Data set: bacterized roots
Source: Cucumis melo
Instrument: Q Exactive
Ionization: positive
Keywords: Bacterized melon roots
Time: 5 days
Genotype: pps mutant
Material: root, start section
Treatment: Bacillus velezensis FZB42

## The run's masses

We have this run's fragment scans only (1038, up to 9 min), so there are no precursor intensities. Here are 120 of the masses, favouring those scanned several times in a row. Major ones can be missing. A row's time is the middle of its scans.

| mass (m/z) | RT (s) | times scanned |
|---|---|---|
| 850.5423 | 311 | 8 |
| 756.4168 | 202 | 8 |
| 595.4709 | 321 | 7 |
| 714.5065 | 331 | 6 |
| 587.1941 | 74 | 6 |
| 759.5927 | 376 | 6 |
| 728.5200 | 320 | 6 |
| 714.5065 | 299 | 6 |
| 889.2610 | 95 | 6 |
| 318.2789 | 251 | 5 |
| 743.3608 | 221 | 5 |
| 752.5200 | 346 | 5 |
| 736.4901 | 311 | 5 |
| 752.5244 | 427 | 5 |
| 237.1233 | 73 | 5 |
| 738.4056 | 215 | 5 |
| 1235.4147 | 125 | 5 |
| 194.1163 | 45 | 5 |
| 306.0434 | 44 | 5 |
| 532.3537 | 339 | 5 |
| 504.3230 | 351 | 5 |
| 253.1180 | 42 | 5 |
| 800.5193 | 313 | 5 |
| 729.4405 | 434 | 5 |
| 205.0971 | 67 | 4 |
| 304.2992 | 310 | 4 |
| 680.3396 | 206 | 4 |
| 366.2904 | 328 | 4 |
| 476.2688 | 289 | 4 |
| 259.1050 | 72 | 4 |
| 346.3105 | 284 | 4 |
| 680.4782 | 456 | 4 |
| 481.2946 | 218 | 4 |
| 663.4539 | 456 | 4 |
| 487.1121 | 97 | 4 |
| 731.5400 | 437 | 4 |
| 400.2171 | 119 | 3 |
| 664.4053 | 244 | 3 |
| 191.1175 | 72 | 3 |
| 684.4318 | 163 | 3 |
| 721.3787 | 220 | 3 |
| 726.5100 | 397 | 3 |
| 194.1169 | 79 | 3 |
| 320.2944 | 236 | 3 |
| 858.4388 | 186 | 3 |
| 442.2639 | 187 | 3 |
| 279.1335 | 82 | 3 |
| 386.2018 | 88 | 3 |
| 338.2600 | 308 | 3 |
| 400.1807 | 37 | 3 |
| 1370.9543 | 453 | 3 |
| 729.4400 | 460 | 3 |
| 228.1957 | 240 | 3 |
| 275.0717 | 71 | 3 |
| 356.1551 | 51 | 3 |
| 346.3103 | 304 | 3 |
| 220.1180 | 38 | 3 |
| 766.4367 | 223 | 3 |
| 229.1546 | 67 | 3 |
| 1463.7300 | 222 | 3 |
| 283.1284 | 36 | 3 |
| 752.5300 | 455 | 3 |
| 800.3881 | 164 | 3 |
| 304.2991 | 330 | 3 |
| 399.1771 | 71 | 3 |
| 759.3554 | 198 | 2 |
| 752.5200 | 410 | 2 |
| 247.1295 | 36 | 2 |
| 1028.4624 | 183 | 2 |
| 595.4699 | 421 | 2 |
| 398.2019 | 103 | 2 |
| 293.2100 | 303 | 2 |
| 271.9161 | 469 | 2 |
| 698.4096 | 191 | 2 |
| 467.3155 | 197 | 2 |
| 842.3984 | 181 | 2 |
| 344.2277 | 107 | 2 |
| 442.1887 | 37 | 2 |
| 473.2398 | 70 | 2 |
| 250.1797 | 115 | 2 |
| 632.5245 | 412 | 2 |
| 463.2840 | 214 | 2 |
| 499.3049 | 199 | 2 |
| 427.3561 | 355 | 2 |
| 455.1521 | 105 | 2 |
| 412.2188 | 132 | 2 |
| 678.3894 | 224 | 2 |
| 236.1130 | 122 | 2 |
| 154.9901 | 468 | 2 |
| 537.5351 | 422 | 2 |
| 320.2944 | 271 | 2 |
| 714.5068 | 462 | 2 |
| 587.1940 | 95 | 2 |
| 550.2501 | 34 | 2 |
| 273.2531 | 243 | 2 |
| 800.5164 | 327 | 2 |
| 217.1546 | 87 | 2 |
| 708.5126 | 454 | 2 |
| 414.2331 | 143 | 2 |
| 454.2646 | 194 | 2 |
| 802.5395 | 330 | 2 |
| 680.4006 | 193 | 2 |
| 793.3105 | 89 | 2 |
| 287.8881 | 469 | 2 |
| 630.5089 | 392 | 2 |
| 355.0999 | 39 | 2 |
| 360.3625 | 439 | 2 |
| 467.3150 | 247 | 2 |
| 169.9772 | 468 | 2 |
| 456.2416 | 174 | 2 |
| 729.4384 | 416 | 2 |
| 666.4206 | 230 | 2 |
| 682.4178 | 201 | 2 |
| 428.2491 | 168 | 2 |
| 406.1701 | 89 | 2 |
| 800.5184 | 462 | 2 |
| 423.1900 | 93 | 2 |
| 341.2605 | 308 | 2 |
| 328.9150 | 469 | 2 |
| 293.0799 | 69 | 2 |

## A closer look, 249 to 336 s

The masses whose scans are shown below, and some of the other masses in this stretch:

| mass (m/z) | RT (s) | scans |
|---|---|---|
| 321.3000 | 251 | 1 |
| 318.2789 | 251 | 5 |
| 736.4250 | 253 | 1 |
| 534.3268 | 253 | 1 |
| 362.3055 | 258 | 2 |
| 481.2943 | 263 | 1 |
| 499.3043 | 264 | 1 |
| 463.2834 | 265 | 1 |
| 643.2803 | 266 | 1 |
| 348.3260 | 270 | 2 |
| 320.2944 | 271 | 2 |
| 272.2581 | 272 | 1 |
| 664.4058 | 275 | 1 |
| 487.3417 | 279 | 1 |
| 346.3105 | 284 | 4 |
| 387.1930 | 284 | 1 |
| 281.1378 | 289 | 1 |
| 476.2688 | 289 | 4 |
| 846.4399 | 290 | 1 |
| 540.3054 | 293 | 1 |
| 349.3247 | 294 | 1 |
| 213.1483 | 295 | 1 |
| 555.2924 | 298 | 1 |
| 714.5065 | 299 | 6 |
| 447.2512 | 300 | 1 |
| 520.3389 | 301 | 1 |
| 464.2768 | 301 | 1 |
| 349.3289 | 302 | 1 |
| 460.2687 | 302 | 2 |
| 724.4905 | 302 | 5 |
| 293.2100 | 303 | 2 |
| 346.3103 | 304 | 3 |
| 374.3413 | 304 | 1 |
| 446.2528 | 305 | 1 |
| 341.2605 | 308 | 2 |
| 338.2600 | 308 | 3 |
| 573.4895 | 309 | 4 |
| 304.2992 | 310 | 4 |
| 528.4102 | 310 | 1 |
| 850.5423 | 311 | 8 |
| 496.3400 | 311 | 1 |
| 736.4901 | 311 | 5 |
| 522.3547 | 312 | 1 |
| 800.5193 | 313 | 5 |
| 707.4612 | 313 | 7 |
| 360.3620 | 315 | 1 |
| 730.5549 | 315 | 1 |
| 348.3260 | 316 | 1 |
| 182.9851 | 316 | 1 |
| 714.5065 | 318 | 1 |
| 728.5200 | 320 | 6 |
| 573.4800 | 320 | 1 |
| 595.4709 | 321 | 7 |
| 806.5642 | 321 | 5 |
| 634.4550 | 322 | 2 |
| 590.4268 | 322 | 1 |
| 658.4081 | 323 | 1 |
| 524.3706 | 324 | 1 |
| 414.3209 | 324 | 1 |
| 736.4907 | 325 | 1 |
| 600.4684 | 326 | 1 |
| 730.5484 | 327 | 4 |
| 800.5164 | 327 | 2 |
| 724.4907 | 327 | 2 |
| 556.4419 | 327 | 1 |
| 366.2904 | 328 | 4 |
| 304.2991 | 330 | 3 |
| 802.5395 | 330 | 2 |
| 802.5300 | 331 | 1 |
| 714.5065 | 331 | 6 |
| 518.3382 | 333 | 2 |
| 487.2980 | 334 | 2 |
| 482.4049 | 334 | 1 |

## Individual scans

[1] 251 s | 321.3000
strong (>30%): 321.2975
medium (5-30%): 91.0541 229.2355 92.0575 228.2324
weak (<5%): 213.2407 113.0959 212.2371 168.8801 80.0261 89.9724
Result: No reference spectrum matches. No formula scored well. Fragments with one fitting formula: 113.0959 C7H13O+, 91.0541 C7H7+.

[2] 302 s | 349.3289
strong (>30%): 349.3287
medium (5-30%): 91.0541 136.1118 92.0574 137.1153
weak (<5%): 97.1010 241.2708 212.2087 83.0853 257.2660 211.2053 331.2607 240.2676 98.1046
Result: Best ion formula, uncertain: C23H42NO+. The selected precursor is its M+1 isotope peak.

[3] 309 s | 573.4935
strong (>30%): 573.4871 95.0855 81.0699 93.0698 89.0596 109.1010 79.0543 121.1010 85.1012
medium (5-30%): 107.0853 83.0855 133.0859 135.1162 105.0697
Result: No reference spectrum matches. No formula scored well. Fragments with one fitting formula: 135.1162 C10H15+, 133.0859 C6H13O3+, 121.1010 C9H13+, 109.1010 C8H13+, 107.0853 C8H11+, 105.0697 C8H9+, 95.0855 C7H11+, 93.0698 C7H9+, 89.0596 C4H9O2+, 85.1012 C6H13+, 83.0855 C6H11+, 81.0699 C6H9+, 79.0543 C6H7+.

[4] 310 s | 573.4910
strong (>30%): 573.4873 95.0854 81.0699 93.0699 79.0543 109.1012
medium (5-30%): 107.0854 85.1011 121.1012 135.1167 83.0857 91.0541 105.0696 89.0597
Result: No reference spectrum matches. Ranked ion formulas (unconfirmed): C34H69O4S+ 0.45. Fragments with one fitting formula: 135.1167 C10H15+, 121.1012 C9H13+, 109.1012 C8H13+, 107.0854 C8H11+, 105.0696 C8H9+, 95.0854 C7H11+, 93.0699 C7H9+, 91.0541 C7H7+, 89.0597 C4H9O2+, 85.1011 C6H13+, 83.0857 C6H11+, 81.0699 C6H9+, 79.0543 C6H7+.

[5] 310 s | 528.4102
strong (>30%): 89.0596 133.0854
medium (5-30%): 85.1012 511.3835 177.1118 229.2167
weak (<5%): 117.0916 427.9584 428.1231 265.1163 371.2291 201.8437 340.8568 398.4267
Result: [M+NH4]+ of C26H54O9; a weak lead is CCCCCCCCCCOCCOCCOCCOCCOCCOCCOCCOCCO or something close to it. Likely class: Organooxygen compounds.
Peak formulas, by exact mass:
  85.1012 C6H13+
  89.0596 C4H9O2+
  117.0916 C6H13O2+
  133.0854 C6H13O3+
  177.1118 C8H17O4+
  229.2167 C14H29O2+
  511.3835 C26H55O9+

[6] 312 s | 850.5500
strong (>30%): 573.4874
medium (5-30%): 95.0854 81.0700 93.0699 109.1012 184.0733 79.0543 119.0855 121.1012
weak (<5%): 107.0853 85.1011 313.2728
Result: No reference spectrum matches. No formula scored well. Fragments with one fitting formula: 121.1012 C9H13+, 119.0855 C9H11+, 109.1012 C8H13+, 95.0854 C7H11+, 93.0699 C7H9+, 81.0700 C6H9+, 79.0543 C6H7+.

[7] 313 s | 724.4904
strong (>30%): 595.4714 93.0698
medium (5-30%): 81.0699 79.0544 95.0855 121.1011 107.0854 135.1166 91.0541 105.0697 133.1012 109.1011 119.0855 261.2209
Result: Best ion formula, uncertain: C38H72NNaO8P+. Another ion of the same compound would help confirm this.
Peak formulas, by exact mass:
  79.0544 C6H7+
  81.0699 C6H9+
  91.0541 C7H7+
  93.0698 C7H9+
  95.0855 C7H11+
  105.0697 C8H9+
  107.0854 C8H11+
  109.1011 C8H13+
  119.0855 C9H11+
  121.1011 C9H13+
  133.1012 C10H13+
  135.1166 C10H15+
  261.2209 C18H29O+

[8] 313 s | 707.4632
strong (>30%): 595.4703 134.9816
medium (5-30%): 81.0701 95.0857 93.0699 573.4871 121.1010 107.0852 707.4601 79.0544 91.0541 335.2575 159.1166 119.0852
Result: C38H69NaO8P+; most likely C38H69O8P as [M+Na]+. No structure assigned. Likely class: Glycerophospholipids.
Peak formulas, by exact mass:
  79.0544 C6H7+
  81.0701 C6H9+
  91.0541 C7H7+
  93.0699 C7H9+
  95.0857 C7H11+
  107.0852 C8H11+
  119.0852 C9H11+
  121.1010 C9H13+
  134.9816 CH5NaO4P+
  159.1166 C12H15+
  335.2575 C21H35O3+
  707.4601 C38H69NaO8P+ precursor

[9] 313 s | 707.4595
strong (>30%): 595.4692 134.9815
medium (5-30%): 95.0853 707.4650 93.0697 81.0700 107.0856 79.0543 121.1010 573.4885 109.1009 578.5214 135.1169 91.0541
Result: C38H69NaO8P+; most likely C38H69O8P as [M+Na]+. No structure assigned. Likely class: Glycerophospholipids.
Peak formulas, by exact mass:
  79.0543 C6H7+
  81.0700 C6H9+
  91.0541 C7H7+
  93.0697 C7H9+
  95.0853 C7H11+
  107.0856 C8H11+
  109.1009 C8H13+
  121.1010 C9H13+
  134.9815 CH5NaO4P+
  135.1169 C10H15+
  573.4885 C37H65O4+
  707.4650 C38H69NaO8P+ precursor

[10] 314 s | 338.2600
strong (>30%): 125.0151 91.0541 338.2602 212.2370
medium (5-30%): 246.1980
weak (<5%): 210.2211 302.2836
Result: C21H37ClN+; most likely C21H37ClN as [M]+. No structure assigned. Likely class: Benzene and substituted derivatives.
Peak formulas, by exact mass:
  91.0541 C7H7+
  125.0151 C7H6Cl+
  212.2370 C14H30N+
  246.1980 C14H29ClN+
  338.2602 C21H37ClN+ precursor

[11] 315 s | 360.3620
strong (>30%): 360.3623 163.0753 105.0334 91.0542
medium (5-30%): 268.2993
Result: Ion formula C25H46N+; adduct and structure open.

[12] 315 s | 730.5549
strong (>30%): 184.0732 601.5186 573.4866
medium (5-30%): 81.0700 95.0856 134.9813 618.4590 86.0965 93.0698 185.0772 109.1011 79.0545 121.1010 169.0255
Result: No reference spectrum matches. No formula scored well. Fragments with one fitting formula: 121.1010 C9H13+, 109.1011 C8H13+, 95.0856 C7H11+, 93.0698 C7H9+, 86.0965 C5H12N+, 81.0700 C6H9+, 79.0545 C6H7+.

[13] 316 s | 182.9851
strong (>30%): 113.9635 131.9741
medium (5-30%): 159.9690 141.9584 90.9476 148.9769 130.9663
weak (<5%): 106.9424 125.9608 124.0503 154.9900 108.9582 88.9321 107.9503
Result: Reads as iron adduct ion (FeC5H7N2O2+).

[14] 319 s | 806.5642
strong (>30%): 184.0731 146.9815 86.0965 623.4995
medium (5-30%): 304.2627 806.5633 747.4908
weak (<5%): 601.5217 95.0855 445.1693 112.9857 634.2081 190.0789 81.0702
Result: Best ion formula, uncertain: C44H82NNaO8P+. A better scan would help confirm this.
Peak formulas, by exact mass:
  86.0965 C5H12N+
  95.0855 C7H11+
  146.9815 C2H5NaO4P+
  304.2627 C20H34NO+
  747.4908 C41H73NaO8P+
  806.5633 C44H82NNaO8P+ precursor

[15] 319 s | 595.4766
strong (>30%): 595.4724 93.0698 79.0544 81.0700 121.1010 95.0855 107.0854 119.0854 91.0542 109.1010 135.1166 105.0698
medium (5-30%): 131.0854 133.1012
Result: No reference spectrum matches. Ranked ion formulas (unconfirmed): C32H67O9+ 0.37. Fragments with one fitting formula: 135.1166 C10H15+, 133.1012 C10H13+, 131.0854 C10H11+, 121.1010 C9H13+, 119.0854 C9H11+, 109.1010 C8H13+, 107.0854 C8H11+, 105.0698 C8H9+, 95.0855 C7H11+, 93.0698 C7H9+, 91.0542 C7H7+, 81.0700 C6H9+, 79.0544 C6H7+.

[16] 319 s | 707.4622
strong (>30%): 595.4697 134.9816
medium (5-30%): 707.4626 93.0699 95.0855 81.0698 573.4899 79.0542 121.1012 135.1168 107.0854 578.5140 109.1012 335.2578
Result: C38H69NaO8P+; most likely C38H69O8P as [M+Na]+. No structure assigned. Likely class: Glycerophospholipids.
Peak formulas, by exact mass:
  79.0542 C6H7+
  81.0698 C6H9+
  93.0699 C7H9+
  95.0855 C7H11+
  107.0854 C8H11+
  109.1012 C8H13+
  121.1012 C9H13+
  134.9816 CH5NaO4P+
  135.1168 C10H15+
  335.2578 C21H35O3+
  707.4626 C38H69NaO8P+ precursor

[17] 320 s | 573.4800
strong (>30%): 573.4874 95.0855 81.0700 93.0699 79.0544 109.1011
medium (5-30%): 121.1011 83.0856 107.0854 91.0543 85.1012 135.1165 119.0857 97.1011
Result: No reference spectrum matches. No formula scored well. Fragments with one fitting formula: 135.1165 C10H15+, 121.1011 C9H13+, 119.0857 C9H11+, 109.1011 C8H13+, 107.0854 C8H11+, 97.1011 C7H13+, 95.0855 C7H11+, 93.0699 C7H9+, 91.0543 C7H7+, 85.1012 C6H13+, 83.0856 C6H11+, 81.0700 C6H9+, 79.0544 C6H7+.

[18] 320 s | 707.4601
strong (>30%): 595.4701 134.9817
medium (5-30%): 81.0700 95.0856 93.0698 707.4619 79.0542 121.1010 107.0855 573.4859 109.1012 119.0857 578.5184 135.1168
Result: C38H69NaO8P+; most likely C38H69O8P as [M+Na]+. No structure assigned. Likely class: Glycerophospholipids.
Peak formulas, by exact mass:
  79.0542 C6H7+
  81.0700 C6H9+
  93.0698 C7H9+
  95.0856 C7H11+
  107.0855 C8H11+
  109.1012 C8H13+
  119.0857 C9H11+
  121.1010 C9H13+
  134.9817 CH5NaO4P+
  135.1168 C10H15+
  707.4619 C38H69NaO8P+ precursor

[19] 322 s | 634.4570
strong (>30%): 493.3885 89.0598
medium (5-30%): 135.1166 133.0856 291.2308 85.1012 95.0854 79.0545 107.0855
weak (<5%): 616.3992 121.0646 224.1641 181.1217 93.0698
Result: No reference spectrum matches. No formula scored well. Fragments with one fitting formula: 135.1166 C10H15+, 133.0856 C6H13O3+, 107.0855 C8H11+, 95.0854 C7H11+, 89.0598 C4H9O2+, 85.1012 C6H13+, 79.0545 C6H7+.

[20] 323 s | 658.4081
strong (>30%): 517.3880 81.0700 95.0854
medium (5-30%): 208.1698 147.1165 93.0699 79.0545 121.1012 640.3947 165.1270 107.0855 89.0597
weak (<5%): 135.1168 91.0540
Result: Best ion formula, uncertain: C34H61NO9P+.
Peak formulas, by exact mass:
  79.0545 C6H7+
  81.0700 C6H9+
  91.0540 C7H7+
  93.0699 C7H9+
  95.0854 C7H11+
  107.0855 C8H11+
  121.1012 C9H13+
  135.1168 C10H15+
  147.1165 C11H15+
  165.1270 C11H17O+
  208.1698 C13H22NO+
  517.3880 C32H53O5+
  640.3947 C34H59NO8P+

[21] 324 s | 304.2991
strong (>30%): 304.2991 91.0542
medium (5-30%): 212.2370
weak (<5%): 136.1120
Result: C21H38N+; most likely C21H38N as [M]+. No structure assigned. Likely class: Benzene and substituted derivatives.
Peak formulas, by exact mass:
  91.0542 C7H7+
  212.2370 C14H30N+
  304.2991 C21H38N+ precursor

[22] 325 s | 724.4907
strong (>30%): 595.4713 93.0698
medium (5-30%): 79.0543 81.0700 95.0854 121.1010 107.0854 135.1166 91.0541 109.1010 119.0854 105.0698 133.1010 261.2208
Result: Best ion formula, uncertain: C38H72NNaO8P+. Another ion of the same compound would help confirm this.
Peak formulas, by exact mass:
  79.0543 C6H7+
  81.0700 C6H9+
  91.0541 C7H7+
  93.0698 C7H9+
  95.0854 C7H11+
  105.0698 C8H9+
  107.0854 C8H11+
  109.1010 C8H13+
  119.0854 C9H11+
  121.1010 C9H13+
  133.1010 C10H13+
  135.1166 C10H15+
  261.2208 C18H29O+

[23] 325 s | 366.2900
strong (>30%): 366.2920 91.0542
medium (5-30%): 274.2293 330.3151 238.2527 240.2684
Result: C23H41ClN+; most likely C23H41ClN as [M]+. No structure assigned. Likely class: Benzene and substituted derivatives.
Peak formulas, by exact mass:
  91.0542 C7H7+
  238.2527 C16H32N+
  240.2684 C16H34N+
  274.2293 C16H33ClN+
  330.3151 C23H40N+
  366.2920 C23H41ClN+ precursor
Candidates for C23H41ClN [M]+, with the chance of each:
  CCCCCCCCCCCCCC(Cl)[N+](C)(C)Cc1ccccc1 (in silico) (0.11)
  CCCCCCCCCCCCC(Cl)C[N+](C)(C)Cc1ccccc1 (in silico) (0.04)
  not listed (0.85)

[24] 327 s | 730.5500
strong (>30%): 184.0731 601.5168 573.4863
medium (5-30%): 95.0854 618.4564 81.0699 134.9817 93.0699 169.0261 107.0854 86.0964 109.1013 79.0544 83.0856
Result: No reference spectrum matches. No formula scored well. Fragments with one fitting formula: 109.1013 C8H13+, 107.0854 C8H11+, 95.0854 C7H11+, 93.0699 C7H9+, 86.0964 C5H12N+, 83.0856 C6H11+, 81.0699 C6H9+, 79.0544 C6H7+.

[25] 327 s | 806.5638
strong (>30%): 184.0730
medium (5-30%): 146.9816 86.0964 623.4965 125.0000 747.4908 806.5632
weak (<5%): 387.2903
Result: Best ion formula, uncertain: C44H82NNaO8P+. Likely class: Glycerophospholipids. A better scan would help confirm this.
Peak formulas, by exact mass:
  86.0964 C5H12N+
  146.9816 C2H5NaO4P+
  387.2903 C25H39O3+
  747.4908 C41H73NaO8P+
  806.5632 C44H82NNaO8P+ precursor

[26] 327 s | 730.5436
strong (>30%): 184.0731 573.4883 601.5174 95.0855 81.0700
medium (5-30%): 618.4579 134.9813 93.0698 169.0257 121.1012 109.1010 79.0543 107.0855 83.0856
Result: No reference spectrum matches. No formula scored well. Fragments with one fitting formula: 121.1012 C9H13+, 109.1010 C8H13+, 107.0855 C8H11+, 95.0855 C7H11+, 93.0698 C7H9+, 83.0856 C6H11+, 81.0700 C6H9+, 79.0543 C6H7+.

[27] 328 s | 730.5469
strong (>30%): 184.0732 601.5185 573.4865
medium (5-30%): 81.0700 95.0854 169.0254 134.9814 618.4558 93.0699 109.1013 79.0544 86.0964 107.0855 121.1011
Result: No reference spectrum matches. No formula scored well. Fragments with one fitting formula: 121.1011 C9H13+, 109.1013 C8H13+, 107.0855 C8H11+, 95.0854 C7H11+, 93.0699 C7H9+, 86.0964 C5H12N+, 81.0700 C6H9+, 79.0544 C6H7+.

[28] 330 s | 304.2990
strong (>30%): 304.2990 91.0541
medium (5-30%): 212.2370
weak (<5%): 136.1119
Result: C21H38N+; most likely C21H38N as [M]+. No structure assigned. Likely class: Benzene and substituted derivatives.
Peak formulas, by exact mass:
  91.0541 C7H7+
  136.1119 C9H14N+
  212.2370 C14H30N+
  304.2990 C21H38N+ precursor

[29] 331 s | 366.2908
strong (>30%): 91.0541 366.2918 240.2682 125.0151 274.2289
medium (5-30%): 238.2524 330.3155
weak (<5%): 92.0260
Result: Ion formula C23H41ClN+; adduct and structure open. Likely class: Benzene and substituted derivatives.
Peak formulas, by exact mass:
  91.0541 C7H7+
  125.0151 C7H6Cl+
  238.2524 C16H32N+
  240.2682 C16H34N+
  274.2289 C16H33ClN+
  330.3155 C23H40N+
  366.2918 C23H41ClN+ precursor
Candidates for C23H41ClN [M]+, with the chance of each:
  CCCCCCCCCCCCCC[N+](C)(CCl)Cc1ccccc1 (in silico) (0.14)
  CCCCCCCCCCCCCC[N+](C)(C)C(Cl)c1ccccc1 (in silico) (0.04)
  not listed (0.82)

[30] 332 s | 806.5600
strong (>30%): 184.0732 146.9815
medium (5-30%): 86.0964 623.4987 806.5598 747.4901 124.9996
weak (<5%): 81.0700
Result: A weak lead: PC 38:7, C46H78NO8P, [M+H]+. The selected precursor is its M+2 isotope peak.

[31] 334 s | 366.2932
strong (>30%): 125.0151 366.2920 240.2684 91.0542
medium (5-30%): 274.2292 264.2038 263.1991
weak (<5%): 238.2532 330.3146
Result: Ion formula C23H41ClN+; adduct and structure open. Likely class: Benzene and substituted derivatives.
Peak formulas, by exact mass:
  91.0542 C7H7+
  125.0151 C7H6Cl+
  238.2532 C16H32N+
  240.2684 C16H34N+
  274.2292 C16H33ClN+
  366.2920 C23H41ClN+ precursor
Candidates for C23H41ClN [M]+, with the chance of each:
  CCCCCCCCCCCCCC[N+](C)(CCl)Cc1ccccc1 (in silico) (0.14)
  CCCCCCCCCCCCCC[N+](C)(C)C(Cl)c1ccccc1 (in silico) (0.04)
  not listed (0.82)

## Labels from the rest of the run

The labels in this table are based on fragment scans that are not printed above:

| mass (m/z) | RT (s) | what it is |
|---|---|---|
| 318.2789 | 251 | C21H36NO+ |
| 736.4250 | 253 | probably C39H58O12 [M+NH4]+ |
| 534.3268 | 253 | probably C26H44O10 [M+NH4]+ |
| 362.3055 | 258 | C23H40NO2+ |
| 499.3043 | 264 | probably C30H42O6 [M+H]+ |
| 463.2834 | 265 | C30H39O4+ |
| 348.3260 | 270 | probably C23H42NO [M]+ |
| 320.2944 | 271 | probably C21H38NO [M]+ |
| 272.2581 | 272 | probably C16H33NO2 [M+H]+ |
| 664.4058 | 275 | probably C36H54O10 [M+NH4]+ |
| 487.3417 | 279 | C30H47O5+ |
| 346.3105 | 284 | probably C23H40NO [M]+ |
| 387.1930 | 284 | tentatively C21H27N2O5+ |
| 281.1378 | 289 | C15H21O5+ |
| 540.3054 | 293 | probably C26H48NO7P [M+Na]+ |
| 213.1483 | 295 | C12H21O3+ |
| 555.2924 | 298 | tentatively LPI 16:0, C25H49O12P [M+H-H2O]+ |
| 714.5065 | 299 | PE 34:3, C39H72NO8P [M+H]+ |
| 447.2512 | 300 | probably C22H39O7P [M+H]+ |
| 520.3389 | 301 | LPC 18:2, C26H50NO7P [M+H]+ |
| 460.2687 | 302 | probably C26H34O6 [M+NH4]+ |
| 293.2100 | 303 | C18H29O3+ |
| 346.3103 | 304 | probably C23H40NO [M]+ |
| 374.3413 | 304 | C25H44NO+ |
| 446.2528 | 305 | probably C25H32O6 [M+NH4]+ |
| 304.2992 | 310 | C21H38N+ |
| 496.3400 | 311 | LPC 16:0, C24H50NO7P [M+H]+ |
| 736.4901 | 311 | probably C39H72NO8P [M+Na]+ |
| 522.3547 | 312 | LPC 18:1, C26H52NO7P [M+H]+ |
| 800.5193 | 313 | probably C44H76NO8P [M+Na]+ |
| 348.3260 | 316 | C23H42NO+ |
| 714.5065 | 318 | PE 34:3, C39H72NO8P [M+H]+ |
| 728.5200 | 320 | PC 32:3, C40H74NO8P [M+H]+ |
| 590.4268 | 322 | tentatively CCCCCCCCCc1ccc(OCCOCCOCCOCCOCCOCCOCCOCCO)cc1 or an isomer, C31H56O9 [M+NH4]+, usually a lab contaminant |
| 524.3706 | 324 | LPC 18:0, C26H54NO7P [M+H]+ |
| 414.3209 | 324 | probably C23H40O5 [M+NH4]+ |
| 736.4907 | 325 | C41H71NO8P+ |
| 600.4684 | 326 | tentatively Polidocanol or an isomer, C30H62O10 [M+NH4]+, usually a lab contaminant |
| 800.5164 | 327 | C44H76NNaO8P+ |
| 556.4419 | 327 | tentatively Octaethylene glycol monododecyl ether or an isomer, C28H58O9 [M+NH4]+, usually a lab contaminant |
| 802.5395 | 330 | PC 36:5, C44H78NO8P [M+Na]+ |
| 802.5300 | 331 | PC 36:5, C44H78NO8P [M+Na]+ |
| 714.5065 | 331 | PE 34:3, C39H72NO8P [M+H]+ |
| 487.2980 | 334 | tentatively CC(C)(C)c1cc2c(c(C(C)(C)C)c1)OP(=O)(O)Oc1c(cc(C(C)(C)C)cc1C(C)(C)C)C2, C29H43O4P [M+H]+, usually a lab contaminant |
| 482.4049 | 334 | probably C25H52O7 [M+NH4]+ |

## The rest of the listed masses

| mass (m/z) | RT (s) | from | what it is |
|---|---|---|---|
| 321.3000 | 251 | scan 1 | unassigned |
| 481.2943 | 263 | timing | probably [M+H-H2O]+ of the molecule that gives 499.3043 (C30H42O6) |
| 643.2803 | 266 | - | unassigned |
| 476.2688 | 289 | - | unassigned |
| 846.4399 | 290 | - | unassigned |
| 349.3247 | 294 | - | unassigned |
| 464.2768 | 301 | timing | probably [M+NH4]+ of the molecule that gives 447.2512 (C22H39O7P) |
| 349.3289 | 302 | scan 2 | perhaps an isotope peak of C23H42NO+ |
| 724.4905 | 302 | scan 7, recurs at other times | tentatively C38H72NNaO8P+ (perhaps background, or a peak's tail) |
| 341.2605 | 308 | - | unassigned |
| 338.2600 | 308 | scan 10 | probably C21H37ClN [M]+ |
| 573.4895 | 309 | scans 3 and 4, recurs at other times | unassigned (perhaps background, or a peak's tail) |
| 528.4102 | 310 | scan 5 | tentatively CCCCCCCCCCOCCOCCOCCOCCOCCOCCOCCOCCO or an isomer, C26H54O9 [M+NH4]+, usually a lab contaminant |
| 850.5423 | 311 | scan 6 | unassigned |
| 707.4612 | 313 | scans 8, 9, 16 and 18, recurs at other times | probably C38H69O8P [M+Na]+ (perhaps background, or a peak's tail) |
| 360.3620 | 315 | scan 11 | probably C25H46N+ |
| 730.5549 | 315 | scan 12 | unassigned |
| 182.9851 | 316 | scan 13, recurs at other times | probably an iron adduct ion (perhaps background, or a peak's tail) |
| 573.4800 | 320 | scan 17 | unassigned |
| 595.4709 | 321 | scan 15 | unassigned |
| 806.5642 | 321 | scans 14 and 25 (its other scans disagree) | tentatively C44H82NNaO8P+ |
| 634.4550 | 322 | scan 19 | unassigned |
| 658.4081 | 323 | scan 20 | tentatively C34H61NO9P+ |
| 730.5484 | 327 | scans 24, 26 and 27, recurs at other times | unassigned (perhaps background, or a peak's tail) |
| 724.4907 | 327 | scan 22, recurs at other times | tentatively C38H72NNaO8P+ (perhaps background, or a peak's tail) |
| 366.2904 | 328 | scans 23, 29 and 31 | probably C23H41ClN [M]+ |
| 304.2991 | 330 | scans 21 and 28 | probably C21H38N [M]+ |
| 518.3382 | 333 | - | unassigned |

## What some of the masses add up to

- At 264 s, 2 masses probably come from one molecule, C30H42O6: 499.3043 [M+H]+ and 481.2943 [M+H-H2O]+.
- At 300 s, 2 masses probably come from one molecule, C22H39O7P: 447.2512 [M+H]+ and 464.2768 [M+NH4]+.